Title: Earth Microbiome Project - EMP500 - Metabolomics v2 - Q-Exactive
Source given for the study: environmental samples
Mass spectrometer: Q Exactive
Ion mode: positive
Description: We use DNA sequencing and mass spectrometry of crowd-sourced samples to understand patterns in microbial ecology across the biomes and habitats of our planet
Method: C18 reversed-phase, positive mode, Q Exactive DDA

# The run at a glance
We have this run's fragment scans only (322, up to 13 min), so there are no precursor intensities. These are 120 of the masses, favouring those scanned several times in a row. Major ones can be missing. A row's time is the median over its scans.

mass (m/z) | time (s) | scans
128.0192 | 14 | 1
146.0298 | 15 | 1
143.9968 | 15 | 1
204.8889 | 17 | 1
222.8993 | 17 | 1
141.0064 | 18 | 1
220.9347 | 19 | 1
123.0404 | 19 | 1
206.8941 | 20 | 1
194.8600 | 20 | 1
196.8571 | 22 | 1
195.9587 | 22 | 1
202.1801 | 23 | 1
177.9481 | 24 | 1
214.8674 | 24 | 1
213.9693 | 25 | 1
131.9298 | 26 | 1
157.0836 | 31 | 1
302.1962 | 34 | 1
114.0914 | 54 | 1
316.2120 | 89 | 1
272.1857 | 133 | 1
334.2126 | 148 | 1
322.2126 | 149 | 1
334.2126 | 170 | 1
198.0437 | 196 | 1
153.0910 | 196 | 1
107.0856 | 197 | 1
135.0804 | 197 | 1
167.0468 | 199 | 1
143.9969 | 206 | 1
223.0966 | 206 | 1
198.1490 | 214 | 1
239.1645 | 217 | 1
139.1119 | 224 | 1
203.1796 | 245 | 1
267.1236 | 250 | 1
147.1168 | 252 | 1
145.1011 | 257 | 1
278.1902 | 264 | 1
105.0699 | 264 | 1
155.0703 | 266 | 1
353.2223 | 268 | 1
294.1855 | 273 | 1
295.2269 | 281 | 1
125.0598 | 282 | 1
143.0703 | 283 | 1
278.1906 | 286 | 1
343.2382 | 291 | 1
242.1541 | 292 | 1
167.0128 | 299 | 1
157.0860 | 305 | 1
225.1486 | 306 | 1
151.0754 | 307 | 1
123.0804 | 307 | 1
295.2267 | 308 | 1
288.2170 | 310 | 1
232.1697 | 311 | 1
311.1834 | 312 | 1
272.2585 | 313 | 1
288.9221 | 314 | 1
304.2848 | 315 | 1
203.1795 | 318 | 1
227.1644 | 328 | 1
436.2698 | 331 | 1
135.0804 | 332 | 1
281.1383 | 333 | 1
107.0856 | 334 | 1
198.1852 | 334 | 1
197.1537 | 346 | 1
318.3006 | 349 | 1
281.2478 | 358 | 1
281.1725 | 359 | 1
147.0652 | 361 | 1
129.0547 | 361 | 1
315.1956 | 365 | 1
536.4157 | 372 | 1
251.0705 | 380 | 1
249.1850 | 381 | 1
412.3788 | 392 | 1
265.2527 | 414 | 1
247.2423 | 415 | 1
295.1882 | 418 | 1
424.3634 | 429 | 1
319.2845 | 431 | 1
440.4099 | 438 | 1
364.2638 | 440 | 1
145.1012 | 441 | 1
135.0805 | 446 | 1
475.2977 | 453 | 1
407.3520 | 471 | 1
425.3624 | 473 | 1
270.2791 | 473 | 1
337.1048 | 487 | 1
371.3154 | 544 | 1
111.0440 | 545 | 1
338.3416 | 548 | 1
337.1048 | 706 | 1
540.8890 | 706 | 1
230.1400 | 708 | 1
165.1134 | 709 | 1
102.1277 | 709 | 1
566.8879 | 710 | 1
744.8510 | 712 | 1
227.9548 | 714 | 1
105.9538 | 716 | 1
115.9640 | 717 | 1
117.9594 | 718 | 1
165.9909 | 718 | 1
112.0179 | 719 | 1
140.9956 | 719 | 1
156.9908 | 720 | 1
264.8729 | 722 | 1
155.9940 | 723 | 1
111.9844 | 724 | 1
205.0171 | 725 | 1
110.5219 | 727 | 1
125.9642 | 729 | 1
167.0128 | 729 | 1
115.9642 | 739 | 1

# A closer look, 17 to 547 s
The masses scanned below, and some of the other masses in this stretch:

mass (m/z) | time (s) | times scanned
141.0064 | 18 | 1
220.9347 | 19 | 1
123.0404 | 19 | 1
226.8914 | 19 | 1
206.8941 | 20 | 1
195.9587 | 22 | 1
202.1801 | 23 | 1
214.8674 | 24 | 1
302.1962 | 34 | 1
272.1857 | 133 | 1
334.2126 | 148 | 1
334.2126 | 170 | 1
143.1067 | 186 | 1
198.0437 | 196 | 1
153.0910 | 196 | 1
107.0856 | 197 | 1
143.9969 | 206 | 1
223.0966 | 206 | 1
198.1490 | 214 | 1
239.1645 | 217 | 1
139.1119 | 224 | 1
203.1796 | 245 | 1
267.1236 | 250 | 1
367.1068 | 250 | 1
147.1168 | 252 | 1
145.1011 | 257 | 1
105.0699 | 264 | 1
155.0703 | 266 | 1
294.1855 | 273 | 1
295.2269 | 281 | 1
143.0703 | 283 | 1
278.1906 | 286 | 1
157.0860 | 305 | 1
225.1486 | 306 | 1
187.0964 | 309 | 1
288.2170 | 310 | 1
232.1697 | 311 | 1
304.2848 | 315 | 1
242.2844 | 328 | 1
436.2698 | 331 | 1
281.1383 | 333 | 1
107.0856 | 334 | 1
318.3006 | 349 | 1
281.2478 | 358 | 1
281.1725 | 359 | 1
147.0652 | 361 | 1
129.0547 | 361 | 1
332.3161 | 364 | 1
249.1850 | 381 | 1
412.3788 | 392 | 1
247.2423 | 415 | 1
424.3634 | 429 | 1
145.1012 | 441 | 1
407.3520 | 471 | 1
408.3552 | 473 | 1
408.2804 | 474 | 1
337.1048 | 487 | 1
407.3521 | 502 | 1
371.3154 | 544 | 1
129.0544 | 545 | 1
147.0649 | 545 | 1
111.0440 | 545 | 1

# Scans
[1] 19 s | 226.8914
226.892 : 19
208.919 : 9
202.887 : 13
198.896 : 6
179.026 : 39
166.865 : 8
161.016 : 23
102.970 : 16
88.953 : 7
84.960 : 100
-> Reads as inorganic or metal-containing ion. (p = 0.80)

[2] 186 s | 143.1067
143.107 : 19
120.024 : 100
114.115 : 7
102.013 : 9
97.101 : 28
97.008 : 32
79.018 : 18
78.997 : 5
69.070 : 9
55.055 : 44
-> Assigned product ions: 97.101 C7H13+, 55.055 C4H7+. C8H15O2+; most likely C8H14O2 as [M+H]+. No structure assigned. Some main peaks are unassigned, so the spectrum may be mixed.

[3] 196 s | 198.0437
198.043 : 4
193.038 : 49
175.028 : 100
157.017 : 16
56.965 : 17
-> Reads as metal adduct ion. (p = 0.65)

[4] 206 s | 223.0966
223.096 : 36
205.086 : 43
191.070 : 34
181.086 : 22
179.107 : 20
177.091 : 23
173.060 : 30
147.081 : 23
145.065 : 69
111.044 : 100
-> The ion is C12H15O4+. (p = 1.00)

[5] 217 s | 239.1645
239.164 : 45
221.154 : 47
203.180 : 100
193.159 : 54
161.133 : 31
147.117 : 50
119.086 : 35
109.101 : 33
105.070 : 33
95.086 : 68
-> The ion is C14H23O3+. (p = 0.98)

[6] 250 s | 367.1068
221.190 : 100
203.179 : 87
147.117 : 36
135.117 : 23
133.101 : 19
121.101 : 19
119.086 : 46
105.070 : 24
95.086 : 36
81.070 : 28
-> Fragments with one fitting formula: 147.117 C11H15+, 119.086 C9H11+, 105.070 C8H9+, 95.086 C7H11+, 81.070 C6H9+.

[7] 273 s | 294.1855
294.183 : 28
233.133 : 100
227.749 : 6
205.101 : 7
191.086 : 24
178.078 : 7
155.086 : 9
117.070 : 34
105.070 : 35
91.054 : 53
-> The ion is C20H24NO+. (p = 1.00) Class: Dibenzocycloheptenes.

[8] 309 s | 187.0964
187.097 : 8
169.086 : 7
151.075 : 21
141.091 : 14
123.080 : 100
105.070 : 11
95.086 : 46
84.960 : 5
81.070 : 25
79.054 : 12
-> C9H15O4+; most likely C9H14O4 as [M+H]+. No structure assigned. (p = 0.88)

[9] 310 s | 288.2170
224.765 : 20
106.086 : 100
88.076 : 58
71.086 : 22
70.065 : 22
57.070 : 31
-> Fragments: 106.086 C4H12NO2+, 88.076 C4H10NO+, 70.065 C4H8N+, 57.070 C4H9+. Level 4: C15H30NO4+.

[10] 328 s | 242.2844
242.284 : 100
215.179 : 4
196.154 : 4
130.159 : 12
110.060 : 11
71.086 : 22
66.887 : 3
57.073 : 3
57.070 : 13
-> Fragments: 71.086 C5H11+, 57.070 C4H9+. The ion is C16H36N+. (p = 1.00) Class: Organonitrogen compounds.

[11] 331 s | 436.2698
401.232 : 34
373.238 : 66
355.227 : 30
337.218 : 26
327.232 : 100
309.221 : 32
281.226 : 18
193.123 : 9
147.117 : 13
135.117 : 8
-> C24H38NO6+; most likely C24H34O6 as [M+NH4]+. No structure assigned. (p = 0.95).
Structure candidates for C24H34O6 [M+NH4]+, most likely first:
- CC(C)C1=CC23CCC4C(C)(C(=O)O)CCCC4(C)C2CC1C(C(=O)O)C3C(=O)O: 0.36
- CC(C)C1=CC23CCC4C(C)(C(=O)O)CCCC4(C)C2CC1C(OC=O)C3C(=O)O: 0.06
- CC(C)C12C=C3C(CC4C(C)(C(=O)O)CCCC4(C)C3CC1)C(C(=O)O)C2C(=O)O: 0.04
- other: 0.54

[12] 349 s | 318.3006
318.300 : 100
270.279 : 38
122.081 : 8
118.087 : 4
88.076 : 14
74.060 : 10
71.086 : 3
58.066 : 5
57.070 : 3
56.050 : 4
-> Fragments: 270.279 C17H36NO+, 122.081 C4H12NO3+, 88.076 C4H10NO+, 74.060 C3H8NO+. The ion is C18H40NO3+. (p = 0.98) Class: Organonitrogen compounds.

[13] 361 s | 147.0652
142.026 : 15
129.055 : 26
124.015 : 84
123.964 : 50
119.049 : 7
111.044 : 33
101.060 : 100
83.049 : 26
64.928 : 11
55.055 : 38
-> Fragments: 129.055 C6H9O3+, 111.044 C6H7O2+, 101.060 C5H9O2+, 83.049 C5H7O+, 55.055 C4H7+. Tentatively adipic acid, O=C(O)CCCCC(=O)O or a related isomer (C6H10O4, [M+H]+). (p = 0.63). Class: Fatty Acyls.
Structure candidates for C6H10O4 [M+H]+, most likely first:
- adipic acid, O=C(O)CCCCC(=O)O: 0.48
- other: 0.52

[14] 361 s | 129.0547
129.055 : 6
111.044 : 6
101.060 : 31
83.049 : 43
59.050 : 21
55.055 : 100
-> Comes out with scan 13, and together they fit one molecule, C6H10O4, as [M+H]+ there and [M+H-H2O]+ here. That would make the ion C6H9O3+.

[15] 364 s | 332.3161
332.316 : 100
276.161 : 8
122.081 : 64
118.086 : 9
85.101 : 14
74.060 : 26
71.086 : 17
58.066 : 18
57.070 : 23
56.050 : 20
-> Assigned ions: 122.081 C4H12NO3+, 74.060 C3H8NO+, 71.086 C5H11+, 58.066 C3H8N+, 57.070 C4H9+, 56.050 C3H6N+. The ion is C19H42NO3+. (p = 0.95).
Structure candidates for C19H42NO3 [M]+, most likely first:
- CCCCCCCCCCCCCCC[N+](O)(CCO)CCO (in silico): 0.15
- other: 0.85

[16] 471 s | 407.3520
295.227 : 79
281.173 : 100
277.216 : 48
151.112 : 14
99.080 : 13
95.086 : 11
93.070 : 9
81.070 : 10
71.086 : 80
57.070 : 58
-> The ion is C26H47O3+. (p = 0.93).
Structure candidates for C26H46O3 [M+H]+, most likely first:
- 2-ethylhexyl 9-(5-pentylfuran-2-yl)nonanoate, CCCCCc1ccc(CCCCCCCCC(=O)OCC(CC)CCCC)o1: 0.12
- 2-ethylhexyl 8-(5-hexylfuran-2-yl)octanoate, CCCCCCc1ccc(CCCCCCCC(=O)OCC(CC)CCCC)o1: 0.09
- other: 0.79

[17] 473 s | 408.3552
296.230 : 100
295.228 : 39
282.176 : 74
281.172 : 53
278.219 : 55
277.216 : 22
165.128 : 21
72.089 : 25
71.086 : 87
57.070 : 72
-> Best ion formula, uncertain: C26H47O3+. What was isolated is the M+1 isotope of that ion.

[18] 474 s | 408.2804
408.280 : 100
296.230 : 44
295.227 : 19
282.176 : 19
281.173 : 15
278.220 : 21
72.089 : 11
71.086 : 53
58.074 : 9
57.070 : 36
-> Fragments with one fitting formula: 71.086 C5H11+, 57.070 C4H9+.

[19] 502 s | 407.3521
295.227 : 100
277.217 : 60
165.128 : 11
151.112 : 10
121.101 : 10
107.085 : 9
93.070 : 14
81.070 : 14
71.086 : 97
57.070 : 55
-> The ion is C26H47O3+. (p = 0.93)

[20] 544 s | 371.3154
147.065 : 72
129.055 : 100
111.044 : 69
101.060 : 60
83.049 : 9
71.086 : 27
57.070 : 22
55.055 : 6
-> Fragments: 147.065 C6H11O4+, 129.055 C6H9O3+, 111.044 C6H7O2+, 101.060 C5H9O2+, 71.086 C5H11+, 57.070 C4H9+. [M+H]+ of Di(2-ethylhexyl) adipate (C22H42O4); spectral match. CCCCC(CC)COC(=O)CCCCC(=O)OCC(CC)CCCC No standard was run, so an isomer is possible.

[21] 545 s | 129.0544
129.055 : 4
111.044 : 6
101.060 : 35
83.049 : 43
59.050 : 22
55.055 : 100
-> The ion is C6H9O3+. (p = 1.00) Class: Lactones. Possibly formed in the source.

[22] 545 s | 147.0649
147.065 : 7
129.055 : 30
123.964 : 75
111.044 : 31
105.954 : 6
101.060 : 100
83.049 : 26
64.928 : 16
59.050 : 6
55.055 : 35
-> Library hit: adipic acid; C6H10O4; [M+H]+; OC(=O)CCCCC(=O)O. Ambiguous: 3-Methylglutaric acid (CC(CC(=O)O)CC(=O)O) fits too. Belongs to Lipids and lipid-like molecules / Fatty Acyls.

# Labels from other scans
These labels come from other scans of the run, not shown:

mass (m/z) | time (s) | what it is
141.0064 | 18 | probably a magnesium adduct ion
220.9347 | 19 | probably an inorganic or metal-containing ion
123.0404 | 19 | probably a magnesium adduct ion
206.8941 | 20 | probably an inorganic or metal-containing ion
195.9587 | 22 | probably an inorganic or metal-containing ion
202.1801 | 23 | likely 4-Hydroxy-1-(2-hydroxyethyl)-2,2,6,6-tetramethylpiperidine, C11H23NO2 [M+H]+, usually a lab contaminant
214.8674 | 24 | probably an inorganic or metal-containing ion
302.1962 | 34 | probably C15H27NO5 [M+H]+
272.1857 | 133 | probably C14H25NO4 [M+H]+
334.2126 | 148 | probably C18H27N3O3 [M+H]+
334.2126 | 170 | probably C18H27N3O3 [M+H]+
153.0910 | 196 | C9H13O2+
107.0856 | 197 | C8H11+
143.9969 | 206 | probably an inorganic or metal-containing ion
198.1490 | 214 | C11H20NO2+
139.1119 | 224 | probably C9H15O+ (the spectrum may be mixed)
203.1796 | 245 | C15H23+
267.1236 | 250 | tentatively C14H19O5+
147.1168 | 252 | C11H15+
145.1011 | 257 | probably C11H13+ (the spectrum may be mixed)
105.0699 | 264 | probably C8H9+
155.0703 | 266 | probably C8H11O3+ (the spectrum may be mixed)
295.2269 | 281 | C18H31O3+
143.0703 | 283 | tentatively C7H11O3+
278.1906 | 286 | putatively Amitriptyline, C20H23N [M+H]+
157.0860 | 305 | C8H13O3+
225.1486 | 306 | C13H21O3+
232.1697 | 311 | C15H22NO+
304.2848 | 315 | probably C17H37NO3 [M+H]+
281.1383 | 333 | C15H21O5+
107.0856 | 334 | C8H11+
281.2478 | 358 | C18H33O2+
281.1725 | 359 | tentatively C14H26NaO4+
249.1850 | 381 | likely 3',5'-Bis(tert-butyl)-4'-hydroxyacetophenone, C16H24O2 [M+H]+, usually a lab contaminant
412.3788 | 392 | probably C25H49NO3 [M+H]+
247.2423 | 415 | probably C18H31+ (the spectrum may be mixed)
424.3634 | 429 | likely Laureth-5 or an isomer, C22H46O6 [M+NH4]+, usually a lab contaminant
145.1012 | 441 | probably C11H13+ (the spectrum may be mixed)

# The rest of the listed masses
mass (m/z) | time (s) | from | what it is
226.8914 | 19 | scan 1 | probably an inorganic or metal-containing ion
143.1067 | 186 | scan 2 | probably C8H14O2 [M+H]+ (the spectrum may be mixed)
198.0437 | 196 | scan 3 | probably a metal adduct ion
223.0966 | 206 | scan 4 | C12H15O4+
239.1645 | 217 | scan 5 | C14H23O3+
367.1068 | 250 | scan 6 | unlabelled
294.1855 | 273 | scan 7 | C20H24NO+
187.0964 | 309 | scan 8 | probably C9H14O4 [M+H]+
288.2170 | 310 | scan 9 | C15H30NO4+
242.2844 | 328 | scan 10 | C16H36N+
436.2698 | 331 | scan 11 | probably C24H34O6 [M+NH4]+
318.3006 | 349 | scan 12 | C18H40NO3+
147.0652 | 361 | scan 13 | tentatively adipic acid or an isomer, C6H10O4 [M+H]+
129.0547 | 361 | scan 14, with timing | probably [M+H-H2O]+ of the molecule that gives 147.0652 (tentatively adipic acid or an isomer)
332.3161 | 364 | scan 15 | C19H42NO3+
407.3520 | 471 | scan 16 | C26H47O3+
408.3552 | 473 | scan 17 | perhaps an isotope peak of C26H47O3+
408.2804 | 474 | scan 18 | unlabelled
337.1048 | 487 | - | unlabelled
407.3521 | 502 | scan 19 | C26H47O3+
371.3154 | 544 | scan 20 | putatively Di(2-ethylhexyl) adipate, C22H42O4 [M+H]+, usually a lab contaminant
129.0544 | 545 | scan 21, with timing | probably [M+H-H2O]+ of the molecule that gives 147.0649 (putatively adipic acid or an isomer)
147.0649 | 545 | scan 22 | putatively adipic acid or an isomer, C6H10O4 [M+H]+
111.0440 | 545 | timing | probably [M+H-2H2O]+ of the molecule that gives 147.0649 (putatively adipic acid or an isomer)

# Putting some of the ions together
- At 361 s, 2 masses probably come from one molecule, tentatively adipic acid or an isomer (C6H10O4): 147.0652 [M+H]+ and 129.0547 [M+H-H2O]+.
- At 545 s, 3 masses probably come from one molecule, putatively adipic acid or an isomer (C6H10O4): 147.0649 [M+H]+, 129.0544 [M+H-H2O]+ and 111.0440 [M+H-2H2O]+.